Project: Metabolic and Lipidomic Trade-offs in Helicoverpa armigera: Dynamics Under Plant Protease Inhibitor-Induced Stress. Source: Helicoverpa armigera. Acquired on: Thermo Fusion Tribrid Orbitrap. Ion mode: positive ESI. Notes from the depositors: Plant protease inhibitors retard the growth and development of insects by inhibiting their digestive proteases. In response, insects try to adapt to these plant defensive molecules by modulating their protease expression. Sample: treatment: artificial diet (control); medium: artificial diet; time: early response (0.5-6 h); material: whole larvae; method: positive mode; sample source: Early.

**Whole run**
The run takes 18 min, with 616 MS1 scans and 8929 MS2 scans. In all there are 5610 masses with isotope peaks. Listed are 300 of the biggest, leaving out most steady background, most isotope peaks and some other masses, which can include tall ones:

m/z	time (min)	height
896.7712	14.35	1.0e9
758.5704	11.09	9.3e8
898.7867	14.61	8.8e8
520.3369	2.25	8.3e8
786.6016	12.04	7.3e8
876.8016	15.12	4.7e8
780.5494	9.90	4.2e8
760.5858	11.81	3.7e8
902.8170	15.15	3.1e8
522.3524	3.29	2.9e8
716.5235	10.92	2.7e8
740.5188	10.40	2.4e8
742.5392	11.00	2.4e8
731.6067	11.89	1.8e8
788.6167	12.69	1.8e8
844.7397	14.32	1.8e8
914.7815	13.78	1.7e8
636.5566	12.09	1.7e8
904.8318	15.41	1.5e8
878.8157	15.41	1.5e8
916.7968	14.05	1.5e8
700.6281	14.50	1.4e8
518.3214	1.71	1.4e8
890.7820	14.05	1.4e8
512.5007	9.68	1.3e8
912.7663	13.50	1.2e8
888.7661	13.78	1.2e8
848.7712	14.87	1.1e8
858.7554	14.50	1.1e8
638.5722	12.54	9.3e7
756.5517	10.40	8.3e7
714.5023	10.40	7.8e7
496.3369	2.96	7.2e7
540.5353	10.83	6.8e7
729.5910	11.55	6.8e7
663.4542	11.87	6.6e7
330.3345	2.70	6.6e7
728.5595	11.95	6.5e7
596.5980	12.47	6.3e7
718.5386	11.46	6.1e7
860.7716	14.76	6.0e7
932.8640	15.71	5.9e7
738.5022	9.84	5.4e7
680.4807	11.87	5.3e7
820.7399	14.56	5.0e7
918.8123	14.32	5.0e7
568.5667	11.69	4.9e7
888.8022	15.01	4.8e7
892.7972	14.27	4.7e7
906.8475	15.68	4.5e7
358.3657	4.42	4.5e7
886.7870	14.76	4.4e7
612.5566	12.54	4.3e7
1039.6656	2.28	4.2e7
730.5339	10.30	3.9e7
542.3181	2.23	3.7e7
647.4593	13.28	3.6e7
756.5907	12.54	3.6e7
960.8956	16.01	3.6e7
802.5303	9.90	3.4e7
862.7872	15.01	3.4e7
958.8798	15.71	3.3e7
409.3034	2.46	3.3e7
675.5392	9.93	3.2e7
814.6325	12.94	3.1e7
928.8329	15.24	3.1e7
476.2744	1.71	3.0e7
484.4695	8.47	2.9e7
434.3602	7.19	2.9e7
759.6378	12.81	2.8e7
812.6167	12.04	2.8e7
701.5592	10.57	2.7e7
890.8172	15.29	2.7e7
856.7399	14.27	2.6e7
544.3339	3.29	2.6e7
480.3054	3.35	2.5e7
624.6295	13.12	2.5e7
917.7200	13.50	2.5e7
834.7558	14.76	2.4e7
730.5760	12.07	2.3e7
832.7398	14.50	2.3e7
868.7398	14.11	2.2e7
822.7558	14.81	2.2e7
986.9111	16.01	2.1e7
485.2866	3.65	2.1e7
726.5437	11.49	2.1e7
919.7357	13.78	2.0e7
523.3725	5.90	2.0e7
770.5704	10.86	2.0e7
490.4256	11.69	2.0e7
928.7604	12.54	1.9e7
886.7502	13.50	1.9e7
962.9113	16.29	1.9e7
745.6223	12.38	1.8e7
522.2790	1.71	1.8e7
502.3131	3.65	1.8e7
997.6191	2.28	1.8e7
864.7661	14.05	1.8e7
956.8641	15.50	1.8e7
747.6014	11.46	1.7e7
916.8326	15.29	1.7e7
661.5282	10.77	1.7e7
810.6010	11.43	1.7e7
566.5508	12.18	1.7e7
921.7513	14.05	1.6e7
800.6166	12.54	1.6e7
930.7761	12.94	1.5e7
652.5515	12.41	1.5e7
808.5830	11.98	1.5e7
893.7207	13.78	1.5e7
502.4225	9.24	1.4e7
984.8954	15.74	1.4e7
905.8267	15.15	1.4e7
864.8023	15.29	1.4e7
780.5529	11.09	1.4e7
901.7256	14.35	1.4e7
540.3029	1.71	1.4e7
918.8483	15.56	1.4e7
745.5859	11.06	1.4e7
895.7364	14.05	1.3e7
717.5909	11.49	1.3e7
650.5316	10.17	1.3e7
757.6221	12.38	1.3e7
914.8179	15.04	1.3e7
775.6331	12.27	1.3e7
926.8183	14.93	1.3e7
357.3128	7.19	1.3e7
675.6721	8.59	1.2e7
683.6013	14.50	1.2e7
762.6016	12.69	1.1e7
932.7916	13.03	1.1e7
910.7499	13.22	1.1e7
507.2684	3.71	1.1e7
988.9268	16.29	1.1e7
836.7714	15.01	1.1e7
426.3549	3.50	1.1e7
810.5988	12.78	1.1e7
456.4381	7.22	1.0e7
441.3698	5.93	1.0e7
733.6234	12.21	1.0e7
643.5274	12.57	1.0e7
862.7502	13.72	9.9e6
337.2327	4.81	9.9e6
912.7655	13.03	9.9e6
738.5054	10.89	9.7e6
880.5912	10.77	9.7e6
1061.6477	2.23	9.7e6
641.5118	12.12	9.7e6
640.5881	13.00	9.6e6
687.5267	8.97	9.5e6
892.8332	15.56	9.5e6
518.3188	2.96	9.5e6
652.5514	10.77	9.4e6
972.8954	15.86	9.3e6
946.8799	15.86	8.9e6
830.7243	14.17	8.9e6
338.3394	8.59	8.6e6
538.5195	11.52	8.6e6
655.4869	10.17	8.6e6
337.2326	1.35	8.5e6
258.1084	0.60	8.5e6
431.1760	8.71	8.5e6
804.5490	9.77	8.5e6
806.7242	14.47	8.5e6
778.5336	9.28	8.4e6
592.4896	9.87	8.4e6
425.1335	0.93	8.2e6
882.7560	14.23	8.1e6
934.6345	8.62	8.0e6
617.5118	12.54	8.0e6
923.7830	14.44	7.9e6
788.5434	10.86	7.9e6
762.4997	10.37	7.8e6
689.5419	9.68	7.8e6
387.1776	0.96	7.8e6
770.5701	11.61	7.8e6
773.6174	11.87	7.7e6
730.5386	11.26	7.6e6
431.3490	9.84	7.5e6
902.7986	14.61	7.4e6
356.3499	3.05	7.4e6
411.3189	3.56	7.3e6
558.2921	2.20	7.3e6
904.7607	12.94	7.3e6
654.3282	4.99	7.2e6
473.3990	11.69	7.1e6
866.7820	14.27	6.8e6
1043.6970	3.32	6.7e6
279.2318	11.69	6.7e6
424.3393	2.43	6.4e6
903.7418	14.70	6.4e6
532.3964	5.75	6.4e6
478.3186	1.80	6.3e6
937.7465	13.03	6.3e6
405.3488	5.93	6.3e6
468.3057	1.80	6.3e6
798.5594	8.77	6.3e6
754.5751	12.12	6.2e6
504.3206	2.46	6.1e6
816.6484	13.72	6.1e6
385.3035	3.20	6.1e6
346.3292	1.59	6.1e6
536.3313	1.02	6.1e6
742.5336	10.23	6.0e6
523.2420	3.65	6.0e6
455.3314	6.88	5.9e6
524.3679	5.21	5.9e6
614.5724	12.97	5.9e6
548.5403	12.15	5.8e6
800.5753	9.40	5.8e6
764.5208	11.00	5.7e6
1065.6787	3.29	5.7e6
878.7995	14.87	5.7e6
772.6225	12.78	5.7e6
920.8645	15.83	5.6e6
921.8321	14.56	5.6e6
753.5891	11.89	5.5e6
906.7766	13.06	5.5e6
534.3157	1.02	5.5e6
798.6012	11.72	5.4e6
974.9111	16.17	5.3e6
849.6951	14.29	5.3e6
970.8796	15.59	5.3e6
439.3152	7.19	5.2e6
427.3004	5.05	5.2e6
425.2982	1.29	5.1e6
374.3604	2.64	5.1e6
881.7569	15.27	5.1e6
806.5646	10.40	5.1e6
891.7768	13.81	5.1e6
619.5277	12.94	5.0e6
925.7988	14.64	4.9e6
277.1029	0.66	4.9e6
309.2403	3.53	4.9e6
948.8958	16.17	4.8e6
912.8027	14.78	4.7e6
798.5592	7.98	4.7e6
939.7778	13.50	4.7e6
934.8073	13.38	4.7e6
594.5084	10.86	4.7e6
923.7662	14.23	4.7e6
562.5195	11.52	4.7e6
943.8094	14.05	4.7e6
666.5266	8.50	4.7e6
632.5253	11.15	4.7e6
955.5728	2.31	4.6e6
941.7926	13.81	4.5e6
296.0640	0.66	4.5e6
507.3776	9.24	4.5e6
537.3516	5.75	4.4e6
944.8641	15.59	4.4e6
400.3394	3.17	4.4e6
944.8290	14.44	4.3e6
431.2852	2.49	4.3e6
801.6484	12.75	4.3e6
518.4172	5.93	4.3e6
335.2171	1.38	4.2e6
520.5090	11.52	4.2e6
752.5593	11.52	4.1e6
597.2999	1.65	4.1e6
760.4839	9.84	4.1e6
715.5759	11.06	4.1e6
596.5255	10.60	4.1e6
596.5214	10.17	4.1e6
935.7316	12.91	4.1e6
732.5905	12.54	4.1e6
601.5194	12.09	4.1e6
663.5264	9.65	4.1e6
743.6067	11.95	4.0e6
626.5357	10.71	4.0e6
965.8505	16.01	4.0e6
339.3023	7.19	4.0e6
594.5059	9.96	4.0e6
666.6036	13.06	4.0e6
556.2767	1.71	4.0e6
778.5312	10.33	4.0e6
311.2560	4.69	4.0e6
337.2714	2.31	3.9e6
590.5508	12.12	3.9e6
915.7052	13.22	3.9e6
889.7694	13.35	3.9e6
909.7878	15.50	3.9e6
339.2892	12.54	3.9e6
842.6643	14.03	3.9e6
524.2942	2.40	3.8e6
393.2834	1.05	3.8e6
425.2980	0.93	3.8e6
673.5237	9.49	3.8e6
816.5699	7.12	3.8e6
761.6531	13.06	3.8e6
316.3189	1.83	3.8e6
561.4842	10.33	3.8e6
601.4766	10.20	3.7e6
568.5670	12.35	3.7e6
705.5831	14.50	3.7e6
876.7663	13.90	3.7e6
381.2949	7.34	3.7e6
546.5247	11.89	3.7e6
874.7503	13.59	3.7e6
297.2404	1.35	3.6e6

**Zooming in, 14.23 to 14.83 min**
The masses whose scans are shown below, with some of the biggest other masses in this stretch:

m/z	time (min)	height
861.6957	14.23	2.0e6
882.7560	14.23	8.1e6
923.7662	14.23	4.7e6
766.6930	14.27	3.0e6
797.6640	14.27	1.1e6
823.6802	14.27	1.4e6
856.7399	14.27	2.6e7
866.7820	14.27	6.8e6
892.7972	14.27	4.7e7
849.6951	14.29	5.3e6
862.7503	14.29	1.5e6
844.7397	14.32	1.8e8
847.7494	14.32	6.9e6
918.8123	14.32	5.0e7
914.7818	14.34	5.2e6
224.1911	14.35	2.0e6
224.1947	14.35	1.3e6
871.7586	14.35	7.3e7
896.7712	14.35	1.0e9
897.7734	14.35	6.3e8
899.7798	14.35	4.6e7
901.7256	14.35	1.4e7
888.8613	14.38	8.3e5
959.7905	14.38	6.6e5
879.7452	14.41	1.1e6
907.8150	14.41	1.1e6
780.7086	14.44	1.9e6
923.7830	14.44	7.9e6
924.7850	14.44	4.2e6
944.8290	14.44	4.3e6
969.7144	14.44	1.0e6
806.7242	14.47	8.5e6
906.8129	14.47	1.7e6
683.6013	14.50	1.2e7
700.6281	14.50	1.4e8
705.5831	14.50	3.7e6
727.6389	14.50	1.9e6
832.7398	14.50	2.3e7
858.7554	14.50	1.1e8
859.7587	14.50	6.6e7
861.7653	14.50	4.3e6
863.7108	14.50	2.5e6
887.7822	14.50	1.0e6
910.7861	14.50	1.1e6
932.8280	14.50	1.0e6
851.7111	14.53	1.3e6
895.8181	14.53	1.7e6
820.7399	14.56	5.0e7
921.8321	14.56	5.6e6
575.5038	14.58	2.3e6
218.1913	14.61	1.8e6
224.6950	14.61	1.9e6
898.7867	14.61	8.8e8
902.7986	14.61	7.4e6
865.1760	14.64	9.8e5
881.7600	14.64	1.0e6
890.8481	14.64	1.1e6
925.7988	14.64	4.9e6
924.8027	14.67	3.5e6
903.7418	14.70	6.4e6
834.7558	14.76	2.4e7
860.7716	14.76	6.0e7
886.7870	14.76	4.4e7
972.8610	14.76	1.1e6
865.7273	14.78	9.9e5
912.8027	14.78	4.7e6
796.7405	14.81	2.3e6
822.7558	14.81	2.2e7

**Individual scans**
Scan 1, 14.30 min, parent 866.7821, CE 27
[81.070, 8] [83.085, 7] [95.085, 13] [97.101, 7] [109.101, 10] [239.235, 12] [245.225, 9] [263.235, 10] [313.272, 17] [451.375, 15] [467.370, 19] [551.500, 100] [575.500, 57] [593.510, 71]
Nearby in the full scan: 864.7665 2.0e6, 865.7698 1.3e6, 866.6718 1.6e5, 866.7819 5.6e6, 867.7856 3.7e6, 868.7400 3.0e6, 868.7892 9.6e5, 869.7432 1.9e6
Ion formula C53H104NO7+; adduct and structure open. Confidence 0.96.
Peak formulas, by exact mass:
- 81.070: C6H9+
- 83.085: C6H11+
- 95.085: C7H11+
- 97.101: C7H13+
- 109.101: C8H13+
- 239.235: C16H31O+
- 245.225: C18H29+
- 263.235: C18H31O+
- 313.272: C19H37O3+
- 451.375: C28H51O4+
- 467.370: C28H51O5+
- 551.500: C35H67O4+
- 593.510: C37H69O5+

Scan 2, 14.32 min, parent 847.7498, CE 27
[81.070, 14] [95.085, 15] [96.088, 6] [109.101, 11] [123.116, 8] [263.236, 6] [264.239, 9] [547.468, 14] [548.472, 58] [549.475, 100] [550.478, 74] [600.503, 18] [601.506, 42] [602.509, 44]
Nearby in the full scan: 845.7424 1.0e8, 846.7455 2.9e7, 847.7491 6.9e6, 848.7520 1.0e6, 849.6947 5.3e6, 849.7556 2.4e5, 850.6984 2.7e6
Ion formula C52H99N2O6+; adduct and structure open. Another ion of the same compound would help confirm this. Confidence 0.95.
Peak formulas, by exact mass:
- 81.070: C6H9+
- 95.085: C7H11+
- 109.101: C8H13+
- 123.116: C9H15+
- 263.236: C18H31O+
- 550.478: C34H64NO4+
- 602.509: C38H68NO4+

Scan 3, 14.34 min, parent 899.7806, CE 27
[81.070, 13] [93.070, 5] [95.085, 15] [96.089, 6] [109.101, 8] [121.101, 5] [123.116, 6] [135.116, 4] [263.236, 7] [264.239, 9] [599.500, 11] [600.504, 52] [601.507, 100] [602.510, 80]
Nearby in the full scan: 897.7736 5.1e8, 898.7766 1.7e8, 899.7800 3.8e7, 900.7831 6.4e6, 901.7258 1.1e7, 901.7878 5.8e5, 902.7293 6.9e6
Ion formula C56H103N2O6+; adduct and structure open. Another ion of the same compound would help confirm this. Confidence 0.96.
Peak formulas, by exact mass:
- 81.070: C6H9+
- 93.070: C7H9+
- 95.085: C7H11+
- 109.101: C8H13+
- 121.101: C9H13+
- 123.116: C9H15+
- 135.116: C10H15+
- 263.236: C18H31O+
- 601.507: C34H69N2O6+
- 602.510: C38H68NO4+

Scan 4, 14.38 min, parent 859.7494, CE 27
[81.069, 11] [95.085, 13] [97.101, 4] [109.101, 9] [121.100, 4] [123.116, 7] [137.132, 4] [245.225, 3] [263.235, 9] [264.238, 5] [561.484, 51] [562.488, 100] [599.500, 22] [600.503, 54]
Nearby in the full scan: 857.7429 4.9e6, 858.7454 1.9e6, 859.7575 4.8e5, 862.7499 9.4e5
Tentative composition C54H100NO6+.

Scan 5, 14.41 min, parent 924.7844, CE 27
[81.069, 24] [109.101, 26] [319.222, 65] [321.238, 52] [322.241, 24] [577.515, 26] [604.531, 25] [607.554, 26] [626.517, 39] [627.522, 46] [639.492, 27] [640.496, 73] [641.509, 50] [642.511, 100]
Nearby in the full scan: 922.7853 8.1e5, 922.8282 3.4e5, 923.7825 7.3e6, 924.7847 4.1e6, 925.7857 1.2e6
Tentative composition C59H104NO6+. The selected precursor is its M+2 isotope peak. Confidence 0.60.

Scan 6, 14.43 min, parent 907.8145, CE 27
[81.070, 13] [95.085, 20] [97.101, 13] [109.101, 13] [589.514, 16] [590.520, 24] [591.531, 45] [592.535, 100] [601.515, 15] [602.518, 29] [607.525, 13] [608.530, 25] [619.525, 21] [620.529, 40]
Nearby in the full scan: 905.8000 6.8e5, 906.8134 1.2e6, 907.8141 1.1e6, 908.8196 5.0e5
Tentative composition C55H107N2O7+. Another ion of the same compound would help confirm this. Confidence 0.88.
Peak formulas, by exact mass:
- 81.070: C6H9+
- 95.085: C7H11+
- 97.101: C7H13+
- 109.101: C8H13+
- 601.515: C34H69N2O6+

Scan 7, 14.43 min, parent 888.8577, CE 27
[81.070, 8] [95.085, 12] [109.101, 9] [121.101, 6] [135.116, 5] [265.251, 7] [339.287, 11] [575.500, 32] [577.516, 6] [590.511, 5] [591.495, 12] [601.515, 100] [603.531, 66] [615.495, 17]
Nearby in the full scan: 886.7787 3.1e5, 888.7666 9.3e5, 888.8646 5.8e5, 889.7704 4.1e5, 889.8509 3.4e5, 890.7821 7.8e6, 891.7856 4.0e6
Low-mass fragments fit 121.101 C9H13+, 109.101 C8H13+, 95.085 C7H11+, 81.070 C6H9+. Formula: undetermined. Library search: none. The spectrum may be mixed.

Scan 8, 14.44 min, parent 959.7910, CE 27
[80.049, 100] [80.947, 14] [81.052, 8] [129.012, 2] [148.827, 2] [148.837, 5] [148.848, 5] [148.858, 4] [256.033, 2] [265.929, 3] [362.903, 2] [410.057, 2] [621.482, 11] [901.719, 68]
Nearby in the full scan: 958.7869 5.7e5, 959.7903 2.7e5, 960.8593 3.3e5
Tentative composition C62H104NO6+. The selected precursor is its M+1 isotope peak. Confidence 0.55.

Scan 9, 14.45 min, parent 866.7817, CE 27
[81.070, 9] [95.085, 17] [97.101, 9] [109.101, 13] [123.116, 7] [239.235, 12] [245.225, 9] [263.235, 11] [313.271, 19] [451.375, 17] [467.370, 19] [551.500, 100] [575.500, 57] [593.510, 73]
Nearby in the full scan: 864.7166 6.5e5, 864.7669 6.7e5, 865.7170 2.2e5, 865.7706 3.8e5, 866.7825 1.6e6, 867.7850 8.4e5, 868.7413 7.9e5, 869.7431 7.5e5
Ion formula C53H104NO7+; adduct and structure open. Confidence 0.96. Class: Glycerolipids.
Peak formulas, by exact mass:
- 81.070: C6H9+
- 95.085: C7H11+
- 97.101: C7H13+
- 109.101: C8H13+
- 123.116: C9H15+
- 239.235: C16H31O+
- 245.225: C18H29+
- 263.235: C18H31O+
- 313.271: C19H37O3+
- 451.375: C28H51O4+
- 467.370: C28H51O5+
- 551.500: C35H67O4+
- 593.510: C37H69O5+

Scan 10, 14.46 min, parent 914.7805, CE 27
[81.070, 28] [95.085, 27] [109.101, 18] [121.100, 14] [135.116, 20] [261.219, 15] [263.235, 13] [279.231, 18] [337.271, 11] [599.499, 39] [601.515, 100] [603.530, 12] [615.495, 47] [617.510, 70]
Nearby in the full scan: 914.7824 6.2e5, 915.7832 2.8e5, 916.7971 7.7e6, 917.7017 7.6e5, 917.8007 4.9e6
Ion formula C55H105NNaO7+; adduct and structure open. Another ion of the same compound would help confirm this. Confidence 0.94.
Peak formulas, by exact mass:
- 81.070: C6H9+
- 95.085: C7H11+
- 109.101: C8H13+
- 121.100: C9H13+
- 135.116: C10H15+
- 279.231: C18H31O2+
- 599.499: C37H68NaO4+
- 615.495: C37H68NaO5+

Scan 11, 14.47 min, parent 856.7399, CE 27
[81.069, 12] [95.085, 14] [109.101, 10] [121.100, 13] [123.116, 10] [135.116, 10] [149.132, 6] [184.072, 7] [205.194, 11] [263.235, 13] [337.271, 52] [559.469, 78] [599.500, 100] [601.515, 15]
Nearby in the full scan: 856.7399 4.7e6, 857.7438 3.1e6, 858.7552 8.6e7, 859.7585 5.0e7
Level 3: TG 51:5 | C54H94O6 | [M+NH4]+.
Peak formulas, by exact mass:
- 81.069: C6H9+
- 95.085: C7H11+
- 109.101: C8H13+
- 121.100: C9H13+
- 123.116: C9H15+
- 135.116: C10H15+
- 149.132: C11H17+
- 205.194: C15H25+
- 263.235: C18H31O+
- 337.271: C21H37O3+
- 559.469: C36H63O4+
- 599.500: C39H67O4+
- 601.515: C39H69O4+

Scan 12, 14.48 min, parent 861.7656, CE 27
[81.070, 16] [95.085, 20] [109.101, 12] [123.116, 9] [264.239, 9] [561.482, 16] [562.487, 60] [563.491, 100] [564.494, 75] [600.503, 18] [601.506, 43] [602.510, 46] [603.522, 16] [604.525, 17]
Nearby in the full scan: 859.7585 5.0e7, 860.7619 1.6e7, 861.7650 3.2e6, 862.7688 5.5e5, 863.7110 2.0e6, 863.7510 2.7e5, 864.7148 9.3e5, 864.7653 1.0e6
Ion formula C53H101N2O6+; adduct and structure open. Another ion of the same compound would help confirm this. Confidence 0.98.
Peak formulas, by exact mass:
- 81.070: C6H9+
- 95.085: C7H11+
- 109.101: C8H13+
- 123.116: C9H15+
- 564.494: C35H66NO4+
- 602.510: C38H68NO4+
- 603.522: C34H71N2O6+
- 604.525: C38H70NO4+

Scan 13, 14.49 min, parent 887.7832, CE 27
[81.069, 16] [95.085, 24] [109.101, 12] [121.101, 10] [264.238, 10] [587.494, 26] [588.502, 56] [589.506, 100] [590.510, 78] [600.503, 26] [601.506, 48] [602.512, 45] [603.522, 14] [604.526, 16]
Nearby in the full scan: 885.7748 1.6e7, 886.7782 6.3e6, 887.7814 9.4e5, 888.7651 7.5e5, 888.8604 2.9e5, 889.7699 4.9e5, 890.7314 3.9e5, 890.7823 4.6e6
Ion formula C55H103N2O6+; adduct and structure open. Another ion of the same compound would help confirm this. Confidence 0.94.
Peak formulas, by exact mass:
- 81.069: C6H9+
- 95.085: C7H11+
- 109.101: C8H13+
- 121.101: C9H13+
- 587.494: C33H67N2O6+
- 590.510: C37H68NO4+
- 602.512: C38H68NO4+
- 603.522: C34H71N2O6+
- 604.526: C38H70NO4+

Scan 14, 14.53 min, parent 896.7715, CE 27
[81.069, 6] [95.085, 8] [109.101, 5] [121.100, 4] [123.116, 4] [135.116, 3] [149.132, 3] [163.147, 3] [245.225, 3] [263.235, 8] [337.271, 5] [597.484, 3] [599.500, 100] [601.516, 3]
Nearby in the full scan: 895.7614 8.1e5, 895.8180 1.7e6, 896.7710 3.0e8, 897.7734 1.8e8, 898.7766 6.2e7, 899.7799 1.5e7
Level 3: TG 54:6 | C57H98O6 | [M+NH4]+. Only the total of carbons and double bonds is known.
Peak formulas, by exact mass:
- 81.069: C6H9+
- 95.085: C7H11+
- 109.101: C8H13+
- 123.116: C9H15+
- 263.235: C18H31O+
- 337.271: C21H37O3+
- 599.500: C39H67O4+

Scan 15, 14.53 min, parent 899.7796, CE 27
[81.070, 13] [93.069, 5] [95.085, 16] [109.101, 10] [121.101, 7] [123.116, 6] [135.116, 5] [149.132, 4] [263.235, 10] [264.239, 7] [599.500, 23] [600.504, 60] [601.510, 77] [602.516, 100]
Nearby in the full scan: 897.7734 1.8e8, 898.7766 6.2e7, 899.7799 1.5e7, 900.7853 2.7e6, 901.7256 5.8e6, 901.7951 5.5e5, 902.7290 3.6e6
Ion formula C56H103N2O6+; adduct and structure open. Another ion of the same compound would help confirm this. Confidence 0.91.
Peak formulas, by exact mass:
- 81.070: C6H9+
- 93.069: C7H9+
- 95.085: C7H11+
- 109.101: C8H13+
- 121.101: C9H13+
- 123.116: C9H15+
- 135.116: C10H15+
- 149.132: C11H17+
- 263.235: C18H31O+
- 601.510: C34H69N2O6+
- 602.516: C38H68NO4+

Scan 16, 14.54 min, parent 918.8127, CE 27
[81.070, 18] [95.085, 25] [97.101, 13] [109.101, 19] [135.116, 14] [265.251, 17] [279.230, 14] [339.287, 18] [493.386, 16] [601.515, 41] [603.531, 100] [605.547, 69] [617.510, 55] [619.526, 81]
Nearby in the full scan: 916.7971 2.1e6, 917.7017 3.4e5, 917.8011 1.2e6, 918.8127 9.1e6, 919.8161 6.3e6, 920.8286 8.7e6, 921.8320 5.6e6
C57H108NO7+; most likely C57H104O7 as [M+NH4]+. No structure assigned. Confidence 0.98. Class: Glycerolipids.
Peak formulas, by exact mass:
- 81.070: C6H9+
- 95.085: C7H11+
- 97.101: C7H13+
- 109.101: C8H13+
- 135.116: C10H15+
- 265.251: C18H33O+
- 279.230: C18H31O2+
- 339.287: C21H39O3+
- 493.386: C30H53O5+
- 601.515: C39H69O4+
- 603.531: C39H71O4+
- 605.547: C39H73O4+
- 617.510: C39H69O5+
- 619.526: C39H71O5+

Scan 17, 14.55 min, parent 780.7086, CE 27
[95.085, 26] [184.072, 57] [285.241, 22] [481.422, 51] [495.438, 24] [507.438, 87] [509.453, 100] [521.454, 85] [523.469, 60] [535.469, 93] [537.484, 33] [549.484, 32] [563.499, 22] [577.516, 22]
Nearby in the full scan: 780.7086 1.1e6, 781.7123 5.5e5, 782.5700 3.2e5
Lipid: TG 45:1 (C48H90O6, [M+NH4]+).
Peak formulas, by exact mass:
- 95.085: C7H11+
- 285.241: C17H33O3+
- 481.422: C30H57O4+
- 495.438: C31H59O4+
- 507.438: C32H59O4+
- 509.453: C32H61O4+
- 521.454: C33H61O4+
- 523.469: C33H63O4+
- 535.469: C34H63O4+
- 537.484: C34H65O4+
- 549.484: C35H65O4+
- 563.499: C36H67O4+
- 577.516: C37H69O4+

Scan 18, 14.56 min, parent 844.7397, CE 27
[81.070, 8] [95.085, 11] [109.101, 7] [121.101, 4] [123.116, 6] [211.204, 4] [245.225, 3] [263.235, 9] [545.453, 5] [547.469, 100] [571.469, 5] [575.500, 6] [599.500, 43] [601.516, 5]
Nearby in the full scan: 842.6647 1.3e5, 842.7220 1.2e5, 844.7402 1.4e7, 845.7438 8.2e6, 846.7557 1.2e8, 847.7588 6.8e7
[M+NH4]+ of TG 50:4, C53H94O6 (rule-based lipid annotation).
Peak formulas, by exact mass:
- 81.070: C6H9+
- 95.085: C7H11+
- 109.101: C8H13+
- 123.116: C9H15+
- 211.204: C14H27O+
- 263.235: C18H31O+
- 545.453: C35H61O4+
- 547.469: C35H63O4+
- 571.469: C37H63O4+
- 575.500: C37H67O4+
- 599.500: C39H67O4+
- 601.516: C39H69O4+

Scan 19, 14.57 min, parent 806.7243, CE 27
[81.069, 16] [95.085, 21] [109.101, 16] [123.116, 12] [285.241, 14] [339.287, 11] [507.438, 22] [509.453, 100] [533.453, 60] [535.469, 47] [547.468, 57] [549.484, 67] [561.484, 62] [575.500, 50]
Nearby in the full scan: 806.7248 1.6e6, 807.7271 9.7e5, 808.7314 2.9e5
Lipid: TG 47:2 (C50H92O6, [M+NH4]+).
Peak formulas, by exact mass:
- 81.069: C6H9+
- 95.085: C7H11+
- 109.101: C8H13+
- 123.116: C9H15+
- 285.241: C17H33O3+
- 339.287: C21H39O3+
- 507.438: C32H59O4+
- 509.453: C32H61O4+
- 533.453: C34H61O4+
- 535.469: C34H63O4+
- 547.468: C35H63O4+
- 549.484: C35H65O4+
- 561.484: C36H65O4+
- 575.500: C37H67O4+

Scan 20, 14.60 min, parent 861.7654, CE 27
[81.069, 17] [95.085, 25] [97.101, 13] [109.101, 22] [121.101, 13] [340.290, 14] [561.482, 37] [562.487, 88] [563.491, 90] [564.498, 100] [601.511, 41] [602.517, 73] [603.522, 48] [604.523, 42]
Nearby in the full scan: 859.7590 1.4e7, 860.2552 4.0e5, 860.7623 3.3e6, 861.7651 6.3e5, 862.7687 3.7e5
Ion formula C53H101N2O6+; adduct and structure open. Another ion of the same compound would help confirm this. Confidence 0.95.
Peak formulas, by exact mass:
- 81.069: C6H9+
- 95.085: C7H11+
- 97.101: C7H13+
- 109.101: C8H13+
- 121.101: C9H13+
- 563.491: C31H67N2O6+
- 564.498: C35H66NO4+
- 603.522: C34H71N2O6+
- 604.523: C38H70NO4+

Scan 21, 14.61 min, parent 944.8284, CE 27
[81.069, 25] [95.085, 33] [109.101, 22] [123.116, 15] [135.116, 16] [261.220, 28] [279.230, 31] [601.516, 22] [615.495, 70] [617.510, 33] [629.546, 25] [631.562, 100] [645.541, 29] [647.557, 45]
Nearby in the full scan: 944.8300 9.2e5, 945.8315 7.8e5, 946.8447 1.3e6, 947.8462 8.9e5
Tentative composition C59H110NO7+.
Peak formulas, by exact mass:
- 81.069: C6H9+
- 95.085: C7H11+
- 109.101: C8H13+
- 123.116: C9H15+
- 135.116: C10H15+
- 261.220: C18H29O+
- 279.230: C18H31O2+
- 601.516: C39H69O4+
- 615.495: C39H67O5+
- 617.510: C39H69O5+
- 629.546: C41H73O4+
- 631.562: C41H75O4+
- 645.541: C41H73O5+
- 647.557: C41H75O5+

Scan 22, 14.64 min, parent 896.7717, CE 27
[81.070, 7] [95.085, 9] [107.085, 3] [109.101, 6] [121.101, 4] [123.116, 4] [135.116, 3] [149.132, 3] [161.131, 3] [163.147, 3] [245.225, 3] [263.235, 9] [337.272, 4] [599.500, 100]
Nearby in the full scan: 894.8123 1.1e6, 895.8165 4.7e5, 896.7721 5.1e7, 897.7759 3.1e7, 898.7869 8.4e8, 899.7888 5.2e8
[M+NH4]+ of TG 54:6, C57H98O6 (rule-based lipid annotation). Only the total of carbons and double bonds is known.
Peak formulas, by exact mass:
- 81.070: C6H9+
- 95.085: C7H11+
- 109.101: C8H13+
- 123.116: C9H15+
- 263.235: C18H31O+
- 337.272: C21H37O3+
- 599.500: C39H67O4+

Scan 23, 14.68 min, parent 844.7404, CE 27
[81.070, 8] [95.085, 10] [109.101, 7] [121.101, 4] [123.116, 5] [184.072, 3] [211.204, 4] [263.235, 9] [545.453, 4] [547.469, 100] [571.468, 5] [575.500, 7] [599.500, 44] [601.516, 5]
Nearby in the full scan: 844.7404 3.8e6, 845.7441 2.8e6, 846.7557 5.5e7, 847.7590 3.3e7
[M+NH4]+ of TG 50:4, C53H94O6 (rule-based lipid annotation). Sum composition; the individual chains are not resolved.
Peak formulas, by exact mass:
- 81.070: C6H9+
- 95.085: C7H11+
- 109.101: C8H13+
- 123.116: C9H15+
- 211.204: C14H27O+
- 263.235: C18H31O+
- 545.453: C35H61O4+
- 547.469: C35H63O4+
- 571.468: C37H63O4+
- 575.500: C37H67O4+
- 599.500: C39H67O4+
- 601.516: C39H69O4+

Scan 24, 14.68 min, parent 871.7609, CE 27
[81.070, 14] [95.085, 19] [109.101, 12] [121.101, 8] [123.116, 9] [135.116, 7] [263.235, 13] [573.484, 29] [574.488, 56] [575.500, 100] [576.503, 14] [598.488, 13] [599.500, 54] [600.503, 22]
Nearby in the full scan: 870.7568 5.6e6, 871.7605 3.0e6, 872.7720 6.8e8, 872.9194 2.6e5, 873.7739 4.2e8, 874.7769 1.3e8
Tentative composition C55H100NO6+.

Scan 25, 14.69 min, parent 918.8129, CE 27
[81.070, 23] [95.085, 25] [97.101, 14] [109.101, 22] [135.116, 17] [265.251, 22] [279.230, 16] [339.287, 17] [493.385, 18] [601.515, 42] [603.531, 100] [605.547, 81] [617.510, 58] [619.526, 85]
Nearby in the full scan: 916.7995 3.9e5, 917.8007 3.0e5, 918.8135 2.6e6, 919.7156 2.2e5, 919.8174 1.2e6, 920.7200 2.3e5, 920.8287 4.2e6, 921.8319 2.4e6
C57H108NO7+; most likely C57H104O7 as [M+NH4]+. No structure assigned. Confidence 0.97.
Peak formulas, by exact mass:
- 81.070: C6H9+
- 95.085: C7H11+
- 97.101: C7H13+
- 109.101: C8H13+
- 135.116: C10H15+
- 265.251: C18H33O+
- 279.230: C18H31O2+
- 339.287: C21H39O3+
- 493.385: C30H53O5+
- 601.515: C39H69O4+
- 603.531: C39H71O4+
- 605.547: C39H73O4+
- 617.510: C39H69O5+
- 619.526: C39H71O5+

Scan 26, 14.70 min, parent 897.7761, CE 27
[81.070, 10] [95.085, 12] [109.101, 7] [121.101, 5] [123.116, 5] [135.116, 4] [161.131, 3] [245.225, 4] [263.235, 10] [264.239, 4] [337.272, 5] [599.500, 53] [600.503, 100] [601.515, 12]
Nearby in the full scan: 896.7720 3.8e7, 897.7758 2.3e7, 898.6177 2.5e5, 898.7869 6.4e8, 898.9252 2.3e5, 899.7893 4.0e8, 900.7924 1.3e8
Tentative composition C57H102NO6+.

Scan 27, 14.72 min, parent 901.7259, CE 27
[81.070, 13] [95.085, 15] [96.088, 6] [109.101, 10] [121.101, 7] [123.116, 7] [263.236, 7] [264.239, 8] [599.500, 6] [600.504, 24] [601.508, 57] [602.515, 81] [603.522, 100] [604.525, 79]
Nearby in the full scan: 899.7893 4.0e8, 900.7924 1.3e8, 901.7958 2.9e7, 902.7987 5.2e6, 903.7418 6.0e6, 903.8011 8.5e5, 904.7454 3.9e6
Comes out with scan 14, and together they fit one molecule, C57H98O6, as [M+NH4]+ there and [M+Na]+ here. That would make the ion C57H98NaO6+.

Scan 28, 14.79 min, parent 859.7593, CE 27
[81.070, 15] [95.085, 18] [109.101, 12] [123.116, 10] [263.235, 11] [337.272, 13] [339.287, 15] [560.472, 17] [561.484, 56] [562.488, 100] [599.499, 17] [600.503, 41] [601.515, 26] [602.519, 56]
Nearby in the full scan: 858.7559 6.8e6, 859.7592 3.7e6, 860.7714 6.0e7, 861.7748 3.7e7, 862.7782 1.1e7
Tentative composition C54H100NO6+.

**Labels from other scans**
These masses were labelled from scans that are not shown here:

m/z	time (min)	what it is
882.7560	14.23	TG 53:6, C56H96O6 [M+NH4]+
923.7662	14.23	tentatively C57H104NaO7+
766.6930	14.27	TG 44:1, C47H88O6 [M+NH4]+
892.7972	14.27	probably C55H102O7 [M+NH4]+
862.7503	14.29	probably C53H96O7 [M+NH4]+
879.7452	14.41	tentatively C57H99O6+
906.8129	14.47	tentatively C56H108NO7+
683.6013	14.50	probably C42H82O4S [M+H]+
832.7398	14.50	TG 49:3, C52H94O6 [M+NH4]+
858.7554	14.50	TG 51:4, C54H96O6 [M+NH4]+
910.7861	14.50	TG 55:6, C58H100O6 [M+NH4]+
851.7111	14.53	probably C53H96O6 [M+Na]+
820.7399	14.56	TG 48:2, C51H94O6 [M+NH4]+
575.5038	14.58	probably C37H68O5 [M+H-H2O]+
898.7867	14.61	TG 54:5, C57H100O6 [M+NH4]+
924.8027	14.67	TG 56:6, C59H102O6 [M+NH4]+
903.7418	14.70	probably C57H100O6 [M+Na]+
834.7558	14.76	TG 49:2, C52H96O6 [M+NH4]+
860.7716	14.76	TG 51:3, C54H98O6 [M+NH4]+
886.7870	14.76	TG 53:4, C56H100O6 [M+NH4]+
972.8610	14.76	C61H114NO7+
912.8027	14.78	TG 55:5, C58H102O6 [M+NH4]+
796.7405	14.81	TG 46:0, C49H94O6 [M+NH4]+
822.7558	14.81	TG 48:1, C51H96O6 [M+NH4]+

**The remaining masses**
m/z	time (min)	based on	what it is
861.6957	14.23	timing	probably [M+Na]+ of the molecule that gives 856.7399 (TG 51:5)
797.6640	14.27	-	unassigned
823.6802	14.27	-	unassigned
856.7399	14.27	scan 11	TG 51:5, C54H94O6 [M+NH4]+
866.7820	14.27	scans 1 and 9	C53H104NO7+
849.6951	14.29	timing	probably [M+Na]+ of the molecule that gives 844.7397 (TG 50:4)
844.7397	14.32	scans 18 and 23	TG 50:4, C53H94O6 [M+NH4]+
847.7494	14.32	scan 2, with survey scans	probably an isotope peak of 844.7397, and not the ion that its scan alone suggests
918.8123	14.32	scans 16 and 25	probably C57H104O7 [M+NH4]+
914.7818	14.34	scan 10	probably C55H105NNaO7+
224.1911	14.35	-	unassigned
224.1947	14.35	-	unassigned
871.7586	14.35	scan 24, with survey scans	probably an isotope peak of 870.7553
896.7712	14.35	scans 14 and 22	TG 54:6, C57H98O6 [M+NH4]+
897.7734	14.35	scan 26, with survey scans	probably an isotope peak of 896.7712
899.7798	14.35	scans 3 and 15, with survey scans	probably an isotope peak of 896.7712, and not the ion that its scan alone suggests
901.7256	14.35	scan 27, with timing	probably [M+Na]+ of the molecule that gives 896.7712 (TG 54:6)
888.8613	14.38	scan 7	unassigned
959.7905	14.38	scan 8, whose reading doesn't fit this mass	unassigned
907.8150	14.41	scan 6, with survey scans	probably an isotope peak of 906.8129, and not the ion that its scan alone suggests
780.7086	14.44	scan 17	TG 45:1, C48H90O6 [M+NH4]+
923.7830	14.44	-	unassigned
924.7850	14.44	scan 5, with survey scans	probably an isotope peak of 923.7830
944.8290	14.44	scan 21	tentatively C59H110NO7+
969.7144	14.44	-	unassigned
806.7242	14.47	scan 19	TG 47:2, C50H92O6 [M+NH4]+
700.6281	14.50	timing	probably [M+NH4]+ of the molecule that gives 683.6013 (C42H82O4S)
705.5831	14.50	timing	probably [M+Na]+ of the molecule that gives 683.6013 (C42H82O4S)
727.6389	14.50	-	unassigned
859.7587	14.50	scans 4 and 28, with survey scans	probably an isotope peak of 858.7554
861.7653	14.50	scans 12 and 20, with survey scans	probably an isotope peak of 858.7554, and not the ion that its scan alone suggests
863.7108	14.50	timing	probably [M+Na]+ of the molecule that gives 858.7554 (TG 51:4)
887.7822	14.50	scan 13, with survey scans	probably an isotope peak of 884.7714, and not the ion that its scan alone suggests
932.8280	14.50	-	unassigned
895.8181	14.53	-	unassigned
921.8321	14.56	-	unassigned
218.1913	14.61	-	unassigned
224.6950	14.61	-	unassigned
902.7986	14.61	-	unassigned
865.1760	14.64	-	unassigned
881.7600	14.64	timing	probably [M+H]+ of the molecule that gives 898.7867 (TG 54:5)
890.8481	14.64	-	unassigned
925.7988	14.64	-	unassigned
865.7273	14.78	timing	probably [M+Na]+ of the molecule that gives 860.7716 (TG 51:3)

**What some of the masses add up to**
- At 14.27 min, 2 masses probably come from one molecule, TG 51:5 (C54H94O6): 856.7399 [M+NH4]+ and 861.6957 [M+Na]+.
- At 14.32 min, 2 masses probably come from one molecule, TG 50:4 (C53H94O6): 844.7397 [M+NH4]+ and 849.6951 [M+Na]+.
- At 14.35 min, 2 masses probably come from one molecule, TG 54:6 (C57H98O6): 896.7712 [M+NH4]+ and 901.7256 [M+Na]+.
- At 14.50 min, 2 masses probably come from one molecule, TG 51:4 (C54H96O6): 858.7554 [M+NH4]+ and 863.7108 [M+Na]+.
- At 14.50 min, 3 masses probably come from one molecule, C42H82O4S: 683.6013 [M+H]+, 705.5831 [M+Na]+ and 700.6281 [M+NH4]+.
- At 14.61 min, 2 masses probably come from one molecule, TG 54:5 (C57H100O6): 898.7867 [M+NH4]+ and 881.7600 [M+H]+.
- At 14.76 min, 2 masses probably come from one molecule, TG 51:3 (C54H98O6): 860.7716 [M+NH4]+ and 865.7273 [M+Na]+.